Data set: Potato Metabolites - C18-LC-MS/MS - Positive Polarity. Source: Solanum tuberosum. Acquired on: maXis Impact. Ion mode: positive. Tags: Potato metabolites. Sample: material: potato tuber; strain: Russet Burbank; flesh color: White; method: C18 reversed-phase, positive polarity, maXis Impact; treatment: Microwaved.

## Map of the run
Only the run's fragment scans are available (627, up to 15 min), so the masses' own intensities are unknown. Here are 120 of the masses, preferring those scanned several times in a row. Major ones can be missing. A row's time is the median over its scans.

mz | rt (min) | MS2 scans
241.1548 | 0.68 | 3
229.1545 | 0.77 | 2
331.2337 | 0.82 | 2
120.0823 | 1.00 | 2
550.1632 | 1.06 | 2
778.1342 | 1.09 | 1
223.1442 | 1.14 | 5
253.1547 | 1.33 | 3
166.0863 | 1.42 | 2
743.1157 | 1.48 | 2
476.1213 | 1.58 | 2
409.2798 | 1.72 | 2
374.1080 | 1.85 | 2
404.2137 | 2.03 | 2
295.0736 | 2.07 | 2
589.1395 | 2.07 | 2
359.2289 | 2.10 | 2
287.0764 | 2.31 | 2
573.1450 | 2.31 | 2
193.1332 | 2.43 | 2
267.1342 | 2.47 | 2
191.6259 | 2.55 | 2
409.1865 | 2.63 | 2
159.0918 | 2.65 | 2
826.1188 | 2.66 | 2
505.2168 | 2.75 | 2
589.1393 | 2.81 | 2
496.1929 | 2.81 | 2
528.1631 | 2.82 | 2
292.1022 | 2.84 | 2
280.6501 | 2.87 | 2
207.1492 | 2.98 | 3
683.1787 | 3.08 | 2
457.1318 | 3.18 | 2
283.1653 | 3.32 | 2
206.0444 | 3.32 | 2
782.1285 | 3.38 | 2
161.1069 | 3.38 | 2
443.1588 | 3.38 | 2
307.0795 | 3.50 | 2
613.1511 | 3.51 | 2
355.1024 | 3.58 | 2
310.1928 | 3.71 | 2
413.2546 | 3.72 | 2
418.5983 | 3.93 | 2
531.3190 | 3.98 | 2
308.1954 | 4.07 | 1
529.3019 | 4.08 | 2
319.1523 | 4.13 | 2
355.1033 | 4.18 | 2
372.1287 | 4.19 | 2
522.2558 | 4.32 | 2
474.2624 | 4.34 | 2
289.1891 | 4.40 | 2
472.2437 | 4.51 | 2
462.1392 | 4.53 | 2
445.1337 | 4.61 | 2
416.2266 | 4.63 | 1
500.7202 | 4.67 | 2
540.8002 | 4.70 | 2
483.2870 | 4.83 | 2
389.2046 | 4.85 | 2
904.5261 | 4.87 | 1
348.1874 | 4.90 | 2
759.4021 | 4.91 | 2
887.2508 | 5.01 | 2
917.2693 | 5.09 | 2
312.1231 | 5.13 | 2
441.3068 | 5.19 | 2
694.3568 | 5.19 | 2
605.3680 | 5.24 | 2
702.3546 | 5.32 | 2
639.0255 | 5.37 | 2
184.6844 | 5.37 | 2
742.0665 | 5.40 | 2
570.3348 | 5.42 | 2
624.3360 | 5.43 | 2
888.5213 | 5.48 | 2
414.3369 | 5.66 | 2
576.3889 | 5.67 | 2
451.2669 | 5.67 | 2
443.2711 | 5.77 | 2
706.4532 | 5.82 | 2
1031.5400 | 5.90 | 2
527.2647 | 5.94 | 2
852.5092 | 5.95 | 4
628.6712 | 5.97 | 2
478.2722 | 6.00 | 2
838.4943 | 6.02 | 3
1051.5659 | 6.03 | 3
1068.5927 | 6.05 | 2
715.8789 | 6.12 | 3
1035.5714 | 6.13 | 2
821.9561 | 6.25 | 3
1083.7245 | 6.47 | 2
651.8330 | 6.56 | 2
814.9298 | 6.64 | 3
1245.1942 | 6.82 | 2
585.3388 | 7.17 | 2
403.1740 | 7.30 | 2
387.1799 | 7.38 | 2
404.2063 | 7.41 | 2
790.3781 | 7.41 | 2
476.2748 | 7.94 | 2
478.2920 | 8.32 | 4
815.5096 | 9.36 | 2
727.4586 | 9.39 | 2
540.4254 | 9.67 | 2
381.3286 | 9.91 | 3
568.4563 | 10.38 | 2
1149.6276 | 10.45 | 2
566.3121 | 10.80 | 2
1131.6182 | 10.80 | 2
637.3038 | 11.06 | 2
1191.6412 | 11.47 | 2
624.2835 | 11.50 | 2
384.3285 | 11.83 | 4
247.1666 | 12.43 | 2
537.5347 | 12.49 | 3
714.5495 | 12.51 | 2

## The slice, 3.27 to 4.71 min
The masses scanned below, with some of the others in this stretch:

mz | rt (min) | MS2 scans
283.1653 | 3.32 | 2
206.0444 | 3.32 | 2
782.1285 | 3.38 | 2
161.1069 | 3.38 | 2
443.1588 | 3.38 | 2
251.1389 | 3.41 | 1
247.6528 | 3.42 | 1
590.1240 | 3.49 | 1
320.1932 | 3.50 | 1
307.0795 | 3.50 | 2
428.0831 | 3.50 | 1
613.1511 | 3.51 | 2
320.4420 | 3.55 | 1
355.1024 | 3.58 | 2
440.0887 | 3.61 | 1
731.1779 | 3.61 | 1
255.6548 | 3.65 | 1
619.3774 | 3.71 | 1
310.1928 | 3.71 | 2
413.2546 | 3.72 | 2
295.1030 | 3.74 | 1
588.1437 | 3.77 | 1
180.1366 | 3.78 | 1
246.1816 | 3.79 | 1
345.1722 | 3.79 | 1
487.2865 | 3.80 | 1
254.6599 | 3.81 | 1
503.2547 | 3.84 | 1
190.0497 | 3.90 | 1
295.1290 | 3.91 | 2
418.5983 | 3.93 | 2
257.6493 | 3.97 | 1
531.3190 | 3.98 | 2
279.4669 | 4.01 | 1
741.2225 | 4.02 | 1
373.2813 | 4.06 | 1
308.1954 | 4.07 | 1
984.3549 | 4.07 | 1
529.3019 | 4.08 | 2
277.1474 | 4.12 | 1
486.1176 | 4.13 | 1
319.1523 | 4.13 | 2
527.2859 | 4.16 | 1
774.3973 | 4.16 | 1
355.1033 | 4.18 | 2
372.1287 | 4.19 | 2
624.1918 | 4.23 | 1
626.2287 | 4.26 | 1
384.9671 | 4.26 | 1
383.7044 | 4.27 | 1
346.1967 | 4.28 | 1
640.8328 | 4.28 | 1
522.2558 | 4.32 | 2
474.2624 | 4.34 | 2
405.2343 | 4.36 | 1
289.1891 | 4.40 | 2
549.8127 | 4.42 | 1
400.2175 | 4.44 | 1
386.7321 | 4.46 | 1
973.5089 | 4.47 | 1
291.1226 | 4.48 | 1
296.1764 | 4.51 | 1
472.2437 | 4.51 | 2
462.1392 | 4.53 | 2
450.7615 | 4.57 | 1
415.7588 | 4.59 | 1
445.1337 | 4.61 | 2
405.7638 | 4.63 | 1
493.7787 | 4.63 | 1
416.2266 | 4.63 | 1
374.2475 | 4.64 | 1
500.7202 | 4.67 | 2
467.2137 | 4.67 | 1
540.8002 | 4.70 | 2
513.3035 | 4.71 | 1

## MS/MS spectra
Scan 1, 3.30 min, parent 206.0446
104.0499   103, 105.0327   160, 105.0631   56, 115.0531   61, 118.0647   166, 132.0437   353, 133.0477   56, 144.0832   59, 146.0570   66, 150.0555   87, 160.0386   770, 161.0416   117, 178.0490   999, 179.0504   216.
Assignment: Level 3: C10H7NO4 | [M+H]+ | xanthurenic acid or isomer | O=C(O)c1cc(O)c2cccc(O)c2n1. (Quinolines and derivatives).
Assigned peaks: 178.0490 C9H8NO3+ (loss of CO); 160.0386 C9H6NO2+ (loss of CH2O2); 132.0437 C8H6NO+ (loss of C2H2O3); 104.0499 C7H6N+ (loss of C3H2O4)

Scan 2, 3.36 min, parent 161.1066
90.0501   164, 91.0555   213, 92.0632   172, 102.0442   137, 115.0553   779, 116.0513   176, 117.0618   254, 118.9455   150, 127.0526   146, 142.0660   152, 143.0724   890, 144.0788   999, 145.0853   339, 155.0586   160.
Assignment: Ion formula probably C10H13N2+. Another ion of the same compound would help confirm this.

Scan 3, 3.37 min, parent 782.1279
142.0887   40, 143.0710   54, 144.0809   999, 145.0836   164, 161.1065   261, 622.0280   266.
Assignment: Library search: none. No formula scored well. Low-mass fragments fit 144.0809 C10H10N+, 143.0710 C7H11O3+.

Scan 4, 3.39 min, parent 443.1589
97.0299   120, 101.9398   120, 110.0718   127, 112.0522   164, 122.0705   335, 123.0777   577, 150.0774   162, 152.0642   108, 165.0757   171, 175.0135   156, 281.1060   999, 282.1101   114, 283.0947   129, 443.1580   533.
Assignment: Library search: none. No formula scored well. Mass differences fit C6H10O5 to 281.1060.

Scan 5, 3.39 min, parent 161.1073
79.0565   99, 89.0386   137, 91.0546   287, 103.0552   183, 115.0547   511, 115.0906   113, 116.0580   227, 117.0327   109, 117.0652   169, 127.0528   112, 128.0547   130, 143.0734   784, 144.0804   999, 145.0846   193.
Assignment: Likely Tryptamine, NCCc1c[nH]c2ccccc12 (C10H12N2, [M+H]+). Likely class: Indoles and derivatives.
Assigned peaks: 144.0804 C10H10N+ (loss of NH3); 143.0734 C10H9N+•; 115.0547 C9H7+ (loss of CH6N2); 103.0552 C8H7+ (loss of C2H6N2); 91.0546 C7H7+ (loss of C3H6N2); 89.0386 C7H5+ (loss of C3H8N2)
Chance of each structure for C10H12N2 [M+H]+: Tryptamine, NCCc1c[nH]c2ccccc12 (79%); something else (21%)

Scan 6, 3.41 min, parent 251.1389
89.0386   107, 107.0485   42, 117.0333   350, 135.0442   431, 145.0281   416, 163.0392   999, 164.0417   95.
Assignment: Likely Caffeoyl putrescin, NCCCCNC(=O)C=Cc1ccc(O)c(O)c1 (C13H18N2O3, [M+H]+). Likely class: Cinnamic acids and derivatives.
Assigned peaks: 163.0392 C9H7O3+ caffeoyl acylium; 135.0442 C8H7O2+ (piece *C=Cc1ccc(O)c(O)c1); 117.0333 C8H5O+ (loss of C5H14N2O2); 107.0485 C7H7O+ (loss of C6H12N2O2); 89.0386 C7H5+ (loss of C6H14N2O3)
Chance of each structure for C13H18N2O3 [M+H]+: Caffeoyl putrescin, NCCCCNC(=O)C=Cc1ccc(O)c(O)c1 (88%); something else (12%)

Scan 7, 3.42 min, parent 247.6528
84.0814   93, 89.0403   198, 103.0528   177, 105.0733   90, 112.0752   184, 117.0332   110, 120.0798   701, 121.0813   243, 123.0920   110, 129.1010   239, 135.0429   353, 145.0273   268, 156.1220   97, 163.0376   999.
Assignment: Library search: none. No formula scored well.

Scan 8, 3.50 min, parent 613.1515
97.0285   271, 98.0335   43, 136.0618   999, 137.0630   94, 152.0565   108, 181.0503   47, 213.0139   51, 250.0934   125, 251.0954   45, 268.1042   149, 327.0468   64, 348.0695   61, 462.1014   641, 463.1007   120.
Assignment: Likely formula C20H25N10O11P ([M+H]+, ion C20H26N10O11P+). Likely class: Purine nucleotides.
Assigned peaks: 136.0618 C5H6N5+; 97.0285 C5H5O2+
Chance of each structure for C20H25N10O11P [M+H]+: Nc1nc2c(ncn2C2OC(CO)C(O)C2OP(=O)(O)OCC2OC(n3cnc4c(N)ncnc43)C(O)C2O)c(=O)[nH]1 (24%); Nc1nc2c(ncn2C2OC(COP(=O)(O)OC3C(CO)OC(n4cnc5c(N)ncnc54)C3O)C(O)C2O)c(=O)[nH]1 (17%); Nc1nc2c(ncn2C2OC(CO)C(OP(=O)(O)OCC3OC(n4cnc5c(N)ncnc54)C(O)C3O)C2O)c(=O)[nH]1 (7%); Nc1nc2c(ncn2C2OC(COP(=O)(O)OCC3OC(n4cnc5c(N)ncnc54)C(O)C3O)C(O)C2O)c(=O)[nH]1 (3%); something else (49%)

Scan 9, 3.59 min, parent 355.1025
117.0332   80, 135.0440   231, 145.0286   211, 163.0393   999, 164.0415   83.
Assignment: [M+H]+, C16H18O9, O=C(C=Cc1ccc(O)c(O)c1)OC1CC(O)(C(=O)O)CC(O)C1O, Chlorogenic Acid [level 2] Could also be Cryptochlorogenic acid (O=C(C=Cc1ccc(O)c(O)c1)OC1C(O)CC(O)(C(=O)O)CC1O). Compound class: Organic oxygen compounds / Organooxygen compounds.
Assigned peaks: 163.0393 C9H7O3+ (loss of C7H12O6); 145.0286 C9H5O2+; 135.0440 C8H7O2+; 117.0332 C8H5O+

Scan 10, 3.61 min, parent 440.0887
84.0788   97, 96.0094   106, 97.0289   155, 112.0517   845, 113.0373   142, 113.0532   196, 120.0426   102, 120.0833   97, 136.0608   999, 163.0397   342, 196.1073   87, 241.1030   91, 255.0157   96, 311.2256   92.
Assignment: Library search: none. No formula scored well.

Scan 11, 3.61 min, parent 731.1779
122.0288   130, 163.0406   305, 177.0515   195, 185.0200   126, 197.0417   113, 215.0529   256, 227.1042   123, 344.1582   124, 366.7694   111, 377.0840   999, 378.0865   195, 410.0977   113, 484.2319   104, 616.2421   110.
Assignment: Appears at about the same time as scan 9, and the two masses fit one molecule, C16H18O9, as [M+H]+ there and [2M+Na]+ here. The ion is then C32H36NaO18+.
Assigned peaks: 227.1042 C13H16NaO2+; 215.0529 C7H12NaO6+; 197.0417 C7H10NaO5+; 185.0200 C9H6NaO3+; 177.0515 C8H10NaO3+

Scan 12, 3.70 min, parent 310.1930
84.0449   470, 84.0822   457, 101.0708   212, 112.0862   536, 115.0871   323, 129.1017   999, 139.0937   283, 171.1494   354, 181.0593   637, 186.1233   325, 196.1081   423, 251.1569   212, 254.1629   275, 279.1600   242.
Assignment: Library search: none. No formula scored well. Low-mass fragments fit 115.0871 C5H11N2O+, 101.0708 C4H9N2O+, 84.0449 C4H6NO+. Often a marker: 84.0449 (glutamate or glutamine fragment); isomers are possible.

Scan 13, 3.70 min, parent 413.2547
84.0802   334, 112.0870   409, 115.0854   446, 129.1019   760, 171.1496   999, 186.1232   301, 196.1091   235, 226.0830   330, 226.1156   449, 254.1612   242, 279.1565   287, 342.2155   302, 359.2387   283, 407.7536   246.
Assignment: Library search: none. No formula scored well. Low-mass fragments fit 115.0854 C5H11N2O+, 84.0802 C5H10N+. Often a marker: 84.0802 (lysine or pipecolate immonium); isomers are possible.

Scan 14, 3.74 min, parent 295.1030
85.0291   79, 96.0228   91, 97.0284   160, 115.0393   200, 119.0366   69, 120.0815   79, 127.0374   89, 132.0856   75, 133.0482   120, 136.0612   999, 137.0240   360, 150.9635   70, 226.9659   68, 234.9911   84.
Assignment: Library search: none. Candidate ion formulas, none certain: C12H15N4O5+ 0.23. Mass differences fit C6H12O6 to 115.0393. Low-mass fragments fit 115.0393 C5H7O3+, 85.0291 C4H5O2+.

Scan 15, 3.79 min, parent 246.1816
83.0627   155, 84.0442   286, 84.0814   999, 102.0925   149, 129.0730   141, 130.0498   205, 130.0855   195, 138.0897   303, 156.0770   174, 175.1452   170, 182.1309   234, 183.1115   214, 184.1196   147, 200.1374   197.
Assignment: Likely formula C11H23N3O3 ([M+H]+, ion C11H24N3O3+). This scan alone may not settle the call.
Assigned peaks: 183.1115 C9H15N2O2+; 175.1452 C8H19N2O2+ (loss of C3H5NO); 130.0855 C6H12NO2+ (loss of C5H12N2O); 130.0498 C5H8NO3+ (loss of C6H16N2); 102.0925 C5H12NO+ (loss of C6H12N2O2); 84.0814 C5H10N+ (loss of C6H14N2O3); 84.0442 C4H6NO+ (loss of C7H18N2O2)
Chance of each structure for C11H23N3O3 [M+H]+: Lysylvaline, CC(C)C(NC(=O)C(N)CCCCN)C(=O)O (25%); Valyllysine, CC(C)C(N)C(=O)NC(CCCCN)C(=O)O (11%); something else (64%)

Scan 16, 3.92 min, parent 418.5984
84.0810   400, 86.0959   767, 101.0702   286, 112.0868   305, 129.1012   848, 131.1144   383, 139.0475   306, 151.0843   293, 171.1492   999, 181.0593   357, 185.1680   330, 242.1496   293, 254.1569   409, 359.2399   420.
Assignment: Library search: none. No formula scored well. Low-mass fragments fit 101.0702 C4H9N2O+, 86.0959 C5H12N+, 84.0810 C5H10N+. Often a marker: 86.0959 (leucine or isoleucine immonium), 84.0810 (lysine or pipecolate immonium); isomers are possible.

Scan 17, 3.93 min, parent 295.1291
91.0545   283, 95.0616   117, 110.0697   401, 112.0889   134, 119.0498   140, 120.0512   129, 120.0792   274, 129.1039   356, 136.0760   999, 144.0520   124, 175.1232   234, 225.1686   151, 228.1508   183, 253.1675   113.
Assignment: Ion formula probably C14H19N2O5+. Likely class: Carboxylic acids and derivatives.
Assigned peaks: 175.1232 C11H15N2+ (loss of C3H4O5); 136.0760 C8H10NO+ (loss of C6H9NO4); 119.0498 C8H7O+ (loss of C6H12N2O4); 95.0616 C5H7N2+; 91.0545 C7H7+

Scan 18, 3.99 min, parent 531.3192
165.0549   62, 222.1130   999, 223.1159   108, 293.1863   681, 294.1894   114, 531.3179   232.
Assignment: Likely Kukoamine A, O=C(CCc1ccc(O)c(O)c1)NCCCNCCCCNCCCNC(=O)CCc1ccc(O)c(O)c1 (C28H42N4O6, [M+H]+). Likely class: Phenols.
Assigned peaks: 531.3179 C28H43N4O6+ precursor; 293.1863 C16H25N2O3+ (piece *CCCCNCCCNC(=O)CCc1ccc(O)c(O)c1); 222.1130 C12H16NO3+ (piece *CCCNC(=O)CCc1ccc(O)c(O)c1); 165.0549 C9H9O3+ (piece *C(=O)CCc1ccc(O)c(O)c1)
Chance of each structure for C28H42N4O6 [M+H]+: Kukoamine A, O=C(CCc1ccc(O)c(O)c1)NCCCNCCCCNCCCNC(=O)CCc1ccc(O)c(O)c1 (81%); Kukoamine B, NCCCN(CCCCNCCCNC(=O)CCc1ccc(O)c(O)c1)C(=O)CCc1ccc(O)c(O)c1 (14%); something else (5%)

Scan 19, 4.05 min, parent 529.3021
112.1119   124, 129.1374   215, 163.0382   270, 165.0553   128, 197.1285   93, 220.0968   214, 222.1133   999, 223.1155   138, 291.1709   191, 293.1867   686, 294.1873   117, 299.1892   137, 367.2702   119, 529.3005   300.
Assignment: Likely formula C28H40N4O6 ([M+H]+, ion C28H41N4O6+).
Assigned peaks: 529.3005 C28H41N4O6+ precursor; 367.2702 C19H35N4O3+ (loss of C9H6O3); 299.1892 C19H25NO2+•; 293.1867 C16H25N2O3+; 291.1709 C16H23N2O3+; 222.1133 C12H16NO3+; 220.0968 C12H14NO3+; 197.1285 C10H17N2O2+; 165.0553 C9H9O3+; 163.0382 C9H7O3+; 129.1374 C7H17N2+; 112.1119 C7H14N+

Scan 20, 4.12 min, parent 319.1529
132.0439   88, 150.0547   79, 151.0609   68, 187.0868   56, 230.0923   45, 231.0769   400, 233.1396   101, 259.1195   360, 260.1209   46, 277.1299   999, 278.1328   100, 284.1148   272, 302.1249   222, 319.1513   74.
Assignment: Likely formula C14H18N6O3 ([M+H]+, ion C14H19N6O3+). This scan alone may not settle the call.
Assigned peaks: 319.1513 C14H19N6O3+ precursor; 302.1249 C14H16N5O3+ (loss of NH3); 284.1148 C14H14N5O2+ (loss of H2O + NH3); 277.1299 C13H17N4O3+ (loss of CH2N2); 259.1195 C13H15N4O2+ (loss of CH4N2O); 233.1396 C12H17N4O+ (loss of C2H2N2O2); 231.0769 C12H11N2O3+ (loss of C2H8N4); 230.0923 C12H12N3O2+ (loss of C2H7N3O); 187.0868 C11H11N2O+ (loss of C3H8N4O2); 151.0609 C6H7N4O+ (loss of C8H12N2O2); 150.0547 C8H8NO2+ (loss of C6H11N5O); 132.0439 C8H6NO+ (loss of C6H13N5O2)

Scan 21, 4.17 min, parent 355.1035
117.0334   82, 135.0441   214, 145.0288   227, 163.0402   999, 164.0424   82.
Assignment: The ion is C16H19O9+. This scan alone may not settle the call.

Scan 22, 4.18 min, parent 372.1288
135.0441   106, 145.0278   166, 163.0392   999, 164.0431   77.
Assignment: Likely formula C16H18O9 ([M+NH4]+, ion C16H22NO9+). Likely class: Cinnamic acids and derivatives.
Assigned peaks: 163.0392 C9H7O3+; 145.0278 C9H5O2+; 135.0441 C8H7O2+
Chance of each structure for C16H18O9 [M+NH4]+: Chlorogenic Acid, O=C(C=Cc1ccc(O)c(O)c1)OC1CC(O)(C(=O)O)CC(O)C1O (10%); something else (90%)

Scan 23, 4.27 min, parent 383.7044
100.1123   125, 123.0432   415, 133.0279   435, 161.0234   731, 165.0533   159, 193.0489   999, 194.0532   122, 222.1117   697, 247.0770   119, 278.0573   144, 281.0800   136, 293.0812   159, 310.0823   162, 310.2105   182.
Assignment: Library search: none. No formula scored well. Low-mass fragments fit 100.1123 C6H14N+.

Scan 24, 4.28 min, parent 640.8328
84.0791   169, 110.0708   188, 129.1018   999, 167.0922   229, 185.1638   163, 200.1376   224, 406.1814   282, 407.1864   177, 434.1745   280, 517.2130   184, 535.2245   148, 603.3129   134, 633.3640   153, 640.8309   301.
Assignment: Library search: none. No formula scored well.

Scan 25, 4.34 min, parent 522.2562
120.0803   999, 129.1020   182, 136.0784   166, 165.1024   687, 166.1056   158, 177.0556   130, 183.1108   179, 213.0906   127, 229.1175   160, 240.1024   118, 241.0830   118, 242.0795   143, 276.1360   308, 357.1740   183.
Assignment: Likely formula C24H35N5O8 ([M+H]+, ion C24H36N5O8+).
Assigned peaks: 357.1740 C15H25N4O6+ (loss of C9H11NO2); 241.0830 C10H13N2O5+; 240.1024 C15H14NO2+; 229.1175 C10H17N2O4+; 213.0906 C14H13O2+; 183.1108 C7H13N5O+•; 177.0556 C10H9O3+; 165.1024 C9H13N2O+
Chance of each structure for C24H35N5O8 [M+H]+: CC(C)C(NC(=O)C(CCC(=O)O)NC(=O)C(CCC(N)=O)NC(=O)C(N)Cc1ccccc1)C(=O)O (in silico) (21%); something else (79%)

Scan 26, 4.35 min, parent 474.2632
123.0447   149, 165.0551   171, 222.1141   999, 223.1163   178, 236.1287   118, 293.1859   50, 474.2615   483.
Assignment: Likely Di-dihydrocaffeoyl spermidine, O=C(CCc1ccc(O)c(O)c1)NCCCCNCCCNC(=O)CCc1ccc(O)c(O)c1 (C25H35N3O6, [M+H]+). Likely class: Phenols.
Assigned peaks: 474.2615 C25H36N3O6+ precursor; 293.1859 C16H25N2O3+ (loss of C9H11NO3); 236.1287 C13H18NO3+ (piece *CCCCNC(=O)CCc1ccc(O)c(O)c1); 222.1141 C12H16NO3+ (piece *CCCNC(=O)CCc1ccc(O)c(O)c1); 165.0551 C9H9O3+ (piece *C(=O)CCc1ccc(O)c(O)c1); 123.0447 C7H7O2+ (piece *Cc1ccc(O)c(O)c1)
Chance of each structure for C25H35N3O6 [M+H]+: Di-dihydrocaffeoyl spermidine, O=C(CCc1ccc(O)c(O)c1)NCCCCNCCCNC(=O)CCc1ccc(O)c(O)c1 (81%); NCCCCN(CCCNC(=O)CCc1ccc(O)c(O)c1)C(=O)CCc1ccc(O)c(O)c1 (6%); NCCCNCCCCN(C(=O)CCc1ccc(O)c(O)c1)C(=O)CCc1ccc(O)c(O)c1 (3%); NCCCN(CCCCNC(=O)CCc1ccc(O)c(O)c1)C(=O)CCc1ccc(O)c(O)c1 (3%); something else (7%)

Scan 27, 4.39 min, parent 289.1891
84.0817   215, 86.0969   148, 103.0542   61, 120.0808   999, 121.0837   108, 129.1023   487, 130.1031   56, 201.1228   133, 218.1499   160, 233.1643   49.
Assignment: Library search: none. Candidate ion formulas, none certain: C17H25N2O2+ 0.12. Low-mass fragments fit 103.0542 C8H7+, 86.0969 C5H12N+, 84.0817 C5H10N+. Often a marker: 84.0817 (lysine or pipecolate immonium); isomers are possible.

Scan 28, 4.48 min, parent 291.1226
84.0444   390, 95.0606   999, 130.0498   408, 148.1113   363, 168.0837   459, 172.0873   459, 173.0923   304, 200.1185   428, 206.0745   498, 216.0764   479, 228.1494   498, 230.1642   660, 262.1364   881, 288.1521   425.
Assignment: Reads as calcium adduct ion (CaC13H24O3Na+).

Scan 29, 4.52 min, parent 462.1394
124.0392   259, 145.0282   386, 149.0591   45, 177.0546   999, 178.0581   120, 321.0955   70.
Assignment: Likely formula C22H23NO10 ([M+H]+, ion C22H24NO10+).
Assigned peaks: 321.0955 C16H17O7+ (loss of C6H7NO3); 177.0546 C10H9O3+; 149.0591 C9H9O2+; 145.0282 C9H5O2+; 124.0392 C6H6NO2+
Chance of each structure for C22H23NO10 [M+H]+: COc1cc(C=CC(=O)OCC2OC(OC(=O)c3cccnc3)C(O)C(O)C2O)ccc1O (in silico) (10%); COc1cc(C=CC(=O)OCC2OC([n+]3cccc(C(=O)[O-])c3)C(O)C(O)C2O)ccc1O (in silico) (6%); something else (84%)

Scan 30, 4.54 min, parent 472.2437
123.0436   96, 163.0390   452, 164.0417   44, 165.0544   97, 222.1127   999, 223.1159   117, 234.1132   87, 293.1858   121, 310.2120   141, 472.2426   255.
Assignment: Tentatively O=C(C=Cc1ccc(O)c(O)c1)NCCCCNCCCNC(=O)CCc1ccc(O)c(O)c1 (C25H33N3O6, [M+H]+). Likely class: Phenols.
Assigned peaks: 472.2426 C25H34N3O6+ precursor; 310.2120 C16H28N3O3+ (loss of C9H6O3); 293.1858 C16H25N2O3+ (loss of C9H9NO3); 234.1132 C13H16NO3+; 222.1127 C12H16NO3+; 165.0544 C9H9O3+; 163.0390 C9H7O3+; 123.0436 C7H7O2+
Chance of each structure for C25H33N3O6 [M+H]+: O=C(C=Cc1ccc(O)c(O)c1)NCCCCNCCCNC(=O)CCc1ccc(O)c(O)c1 (61%); something else (39%)

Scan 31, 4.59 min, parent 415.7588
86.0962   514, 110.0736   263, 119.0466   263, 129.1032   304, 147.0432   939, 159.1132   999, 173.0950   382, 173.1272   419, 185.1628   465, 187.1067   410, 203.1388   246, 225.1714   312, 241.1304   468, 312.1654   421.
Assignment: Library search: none. No formula scored well. Low-mass fragments fit 86.0962 C5H12N+. Often a marker: 86.0962 (leucine or isoleucine immonium); isomers are possible.

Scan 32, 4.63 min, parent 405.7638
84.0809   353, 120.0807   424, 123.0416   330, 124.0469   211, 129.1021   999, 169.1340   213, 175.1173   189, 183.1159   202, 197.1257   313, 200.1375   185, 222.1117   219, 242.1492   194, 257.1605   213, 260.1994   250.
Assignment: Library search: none. No formula scored well. Low-mass fragments fit 84.0809 C5H10N+. Often a marker: 84.0809 (lysine or pipecolate immonium); isomers are possible.

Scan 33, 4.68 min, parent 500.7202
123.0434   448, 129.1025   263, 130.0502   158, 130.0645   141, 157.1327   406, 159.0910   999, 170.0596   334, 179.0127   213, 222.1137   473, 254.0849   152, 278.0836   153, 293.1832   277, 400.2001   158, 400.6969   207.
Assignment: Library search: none. No formula scored well. Low-mass fragments fit 130.0502 C5H8NO3+.

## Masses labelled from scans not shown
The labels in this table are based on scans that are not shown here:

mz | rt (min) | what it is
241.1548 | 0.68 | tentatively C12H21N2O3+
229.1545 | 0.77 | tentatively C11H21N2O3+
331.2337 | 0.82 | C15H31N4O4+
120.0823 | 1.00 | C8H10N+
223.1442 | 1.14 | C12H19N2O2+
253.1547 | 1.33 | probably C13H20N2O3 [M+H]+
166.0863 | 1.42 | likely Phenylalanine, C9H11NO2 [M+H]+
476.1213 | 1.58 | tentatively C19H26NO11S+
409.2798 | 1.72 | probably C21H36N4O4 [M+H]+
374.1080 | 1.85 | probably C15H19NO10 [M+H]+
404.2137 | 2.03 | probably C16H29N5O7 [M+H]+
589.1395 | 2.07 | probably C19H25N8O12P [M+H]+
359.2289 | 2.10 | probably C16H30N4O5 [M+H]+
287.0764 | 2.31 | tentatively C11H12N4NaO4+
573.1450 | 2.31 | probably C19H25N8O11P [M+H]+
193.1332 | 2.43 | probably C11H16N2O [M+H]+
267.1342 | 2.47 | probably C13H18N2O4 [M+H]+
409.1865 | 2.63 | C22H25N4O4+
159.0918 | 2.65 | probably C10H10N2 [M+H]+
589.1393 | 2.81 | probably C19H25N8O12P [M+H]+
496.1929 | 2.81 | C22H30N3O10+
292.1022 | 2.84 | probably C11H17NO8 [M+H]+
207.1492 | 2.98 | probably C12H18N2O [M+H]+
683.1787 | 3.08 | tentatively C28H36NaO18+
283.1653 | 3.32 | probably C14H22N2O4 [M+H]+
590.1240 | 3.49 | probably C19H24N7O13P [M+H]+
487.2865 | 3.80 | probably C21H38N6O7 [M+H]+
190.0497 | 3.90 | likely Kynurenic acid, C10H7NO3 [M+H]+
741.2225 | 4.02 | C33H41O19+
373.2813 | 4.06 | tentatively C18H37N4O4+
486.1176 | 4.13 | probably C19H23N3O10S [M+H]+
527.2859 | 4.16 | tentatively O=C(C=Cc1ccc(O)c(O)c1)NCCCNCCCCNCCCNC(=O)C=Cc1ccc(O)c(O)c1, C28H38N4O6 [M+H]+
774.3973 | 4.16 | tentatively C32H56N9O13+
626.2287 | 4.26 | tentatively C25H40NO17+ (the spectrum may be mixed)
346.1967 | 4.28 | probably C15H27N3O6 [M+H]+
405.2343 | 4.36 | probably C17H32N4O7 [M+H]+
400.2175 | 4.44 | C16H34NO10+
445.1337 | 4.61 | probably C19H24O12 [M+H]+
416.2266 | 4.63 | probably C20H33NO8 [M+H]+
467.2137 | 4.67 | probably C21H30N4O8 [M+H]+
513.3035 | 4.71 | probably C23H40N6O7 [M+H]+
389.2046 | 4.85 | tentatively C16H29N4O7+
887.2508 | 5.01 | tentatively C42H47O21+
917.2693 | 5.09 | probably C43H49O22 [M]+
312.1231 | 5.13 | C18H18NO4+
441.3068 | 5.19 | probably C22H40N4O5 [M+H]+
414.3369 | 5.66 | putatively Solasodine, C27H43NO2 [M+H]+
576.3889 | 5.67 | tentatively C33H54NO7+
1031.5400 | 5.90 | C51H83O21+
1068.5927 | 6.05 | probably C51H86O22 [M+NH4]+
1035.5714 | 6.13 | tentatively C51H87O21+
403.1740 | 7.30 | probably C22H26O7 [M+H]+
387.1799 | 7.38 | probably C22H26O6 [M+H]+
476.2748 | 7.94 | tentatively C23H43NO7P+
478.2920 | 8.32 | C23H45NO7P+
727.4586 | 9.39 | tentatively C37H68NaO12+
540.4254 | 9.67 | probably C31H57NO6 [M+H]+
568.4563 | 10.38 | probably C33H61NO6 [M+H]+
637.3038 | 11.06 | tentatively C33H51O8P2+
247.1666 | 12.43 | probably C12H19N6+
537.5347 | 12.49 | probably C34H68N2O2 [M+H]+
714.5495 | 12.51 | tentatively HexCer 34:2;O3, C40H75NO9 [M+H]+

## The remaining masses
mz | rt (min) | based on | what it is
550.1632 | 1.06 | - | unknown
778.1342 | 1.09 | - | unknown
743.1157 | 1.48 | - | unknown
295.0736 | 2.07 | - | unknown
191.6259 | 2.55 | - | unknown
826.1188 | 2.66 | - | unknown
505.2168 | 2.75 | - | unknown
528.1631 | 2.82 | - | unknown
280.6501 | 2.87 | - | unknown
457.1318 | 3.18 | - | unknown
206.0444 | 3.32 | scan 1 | tentatively xanthurenic acid or an isomer, C10H7NO4 [M+H]+
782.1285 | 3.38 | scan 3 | unknown
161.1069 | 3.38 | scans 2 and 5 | likely Tryptamine, C10H12N2 [M+H]+
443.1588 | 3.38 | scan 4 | unknown
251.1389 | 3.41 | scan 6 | likely Caffeoyl putrescin, C13H18N2O3 [M+H]+
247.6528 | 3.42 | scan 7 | unknown
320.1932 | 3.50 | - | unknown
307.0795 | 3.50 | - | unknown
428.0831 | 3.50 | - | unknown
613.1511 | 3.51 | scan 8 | probably C20H25N10O11P [M+H]+
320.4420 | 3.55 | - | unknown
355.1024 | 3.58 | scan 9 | putatively Chlorogenic Acid or an isomer, C16H18O9 [M+H]+
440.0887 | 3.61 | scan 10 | unknown
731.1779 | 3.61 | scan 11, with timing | probably [2M+Na]+ of the molecule that gives 355.1024 (putatively Chlorogenic Acid or an isomer)
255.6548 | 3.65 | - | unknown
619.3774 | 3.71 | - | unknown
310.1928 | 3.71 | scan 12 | unknown
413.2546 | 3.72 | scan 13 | unknown
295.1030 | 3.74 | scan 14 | unknown
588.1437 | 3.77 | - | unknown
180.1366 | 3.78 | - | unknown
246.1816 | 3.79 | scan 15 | probably C11H23N3O3 [M+H]+
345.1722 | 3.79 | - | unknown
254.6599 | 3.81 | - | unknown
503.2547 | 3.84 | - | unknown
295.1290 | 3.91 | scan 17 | tentatively C14H19N2O5+
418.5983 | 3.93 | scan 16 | unknown
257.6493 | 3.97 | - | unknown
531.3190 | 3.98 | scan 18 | likely Kukoamine A, C28H42N4O6 [M+H]+
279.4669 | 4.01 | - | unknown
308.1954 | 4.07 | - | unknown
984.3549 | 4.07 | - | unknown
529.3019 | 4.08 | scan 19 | probably C28H40N4O6 [M+H]+
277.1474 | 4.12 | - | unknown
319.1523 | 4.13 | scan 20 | probably C14H18N6O3 [M+H]+
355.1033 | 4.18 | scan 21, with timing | probably [M+H]+ of the molecule that gives 372.1287 (C16H18O9)
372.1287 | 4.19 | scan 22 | probably C16H18O9 [M+NH4]+
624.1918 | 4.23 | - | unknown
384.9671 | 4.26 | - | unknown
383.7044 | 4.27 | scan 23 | unknown
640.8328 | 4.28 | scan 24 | unknown
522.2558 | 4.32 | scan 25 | probably C24H35N5O8 [M+H]+
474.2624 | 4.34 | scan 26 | likely Di-dihydrocaffeoyl spermidine, C25H35N3O6 [M+H]+
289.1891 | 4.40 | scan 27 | unknown
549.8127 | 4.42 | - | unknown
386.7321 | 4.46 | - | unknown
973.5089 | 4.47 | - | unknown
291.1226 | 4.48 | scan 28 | probably a calcium adduct ion
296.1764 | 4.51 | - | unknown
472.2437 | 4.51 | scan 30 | tentatively O=C(C=Cc1ccc(O)c(O)c1)NCCCCNCCCNC(=O)CCc1ccc(O)c(O)c1, C25H33N3O6 [M+H]+
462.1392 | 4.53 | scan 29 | probably C22H23NO10 [M+H]+
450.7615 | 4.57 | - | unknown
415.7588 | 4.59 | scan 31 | unknown
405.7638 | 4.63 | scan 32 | unknown
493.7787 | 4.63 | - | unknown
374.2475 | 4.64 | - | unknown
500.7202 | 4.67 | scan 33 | unknown
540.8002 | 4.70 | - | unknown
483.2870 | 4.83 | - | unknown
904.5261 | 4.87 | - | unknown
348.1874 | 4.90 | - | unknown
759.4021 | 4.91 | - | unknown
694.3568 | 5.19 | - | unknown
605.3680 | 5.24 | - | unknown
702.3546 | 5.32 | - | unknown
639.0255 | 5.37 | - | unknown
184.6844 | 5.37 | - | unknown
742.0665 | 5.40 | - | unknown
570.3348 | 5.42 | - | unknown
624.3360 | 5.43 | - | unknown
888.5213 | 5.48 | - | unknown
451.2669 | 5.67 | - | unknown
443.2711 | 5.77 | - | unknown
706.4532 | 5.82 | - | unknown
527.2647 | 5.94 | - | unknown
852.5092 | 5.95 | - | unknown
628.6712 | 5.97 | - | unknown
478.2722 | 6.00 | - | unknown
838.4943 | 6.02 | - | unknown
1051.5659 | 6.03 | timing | probably [M+H]+ of the molecule that gives 1068.5927 (C51H86O22)
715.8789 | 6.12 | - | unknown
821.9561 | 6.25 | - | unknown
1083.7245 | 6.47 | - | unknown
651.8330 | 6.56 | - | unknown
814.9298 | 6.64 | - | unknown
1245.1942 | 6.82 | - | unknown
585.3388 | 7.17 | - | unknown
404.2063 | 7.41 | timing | probably [M+NH4]+ of the molecule that gives 387.1799 (C22H26O6)
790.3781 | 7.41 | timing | probably [2M+NH4]+ of the molecule that gives 387.1799 (C22H26O6)
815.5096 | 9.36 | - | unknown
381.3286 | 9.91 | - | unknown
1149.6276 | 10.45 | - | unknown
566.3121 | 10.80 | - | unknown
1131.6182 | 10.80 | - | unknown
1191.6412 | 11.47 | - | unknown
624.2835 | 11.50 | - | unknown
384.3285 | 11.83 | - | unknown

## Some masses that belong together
- At 3.58 min, 2 masses probably come from one molecule, putatively Chlorogenic Acid or an isomer (C16H18O9): 355.1024 [M+H]+ and 731.1779 [2M+Na]+.
- At 4.19 min, 2 masses probably come from one molecule, C16H18O9: 372.1287 [M+NH4]+ and 355.1033 [M+H]+.
- At 6.05 min, 2 masses probably come from one molecule, C51H86O22: 1068.5927 [M+NH4]+ and 1051.5659 [M+H]+.
- At 7.38 min, 3 masses probably come from one molecule, C22H26O6: 387.1799 [M+H]+, 404.2063 [M+NH4]+ and 790.3781 [2M+NH4]+.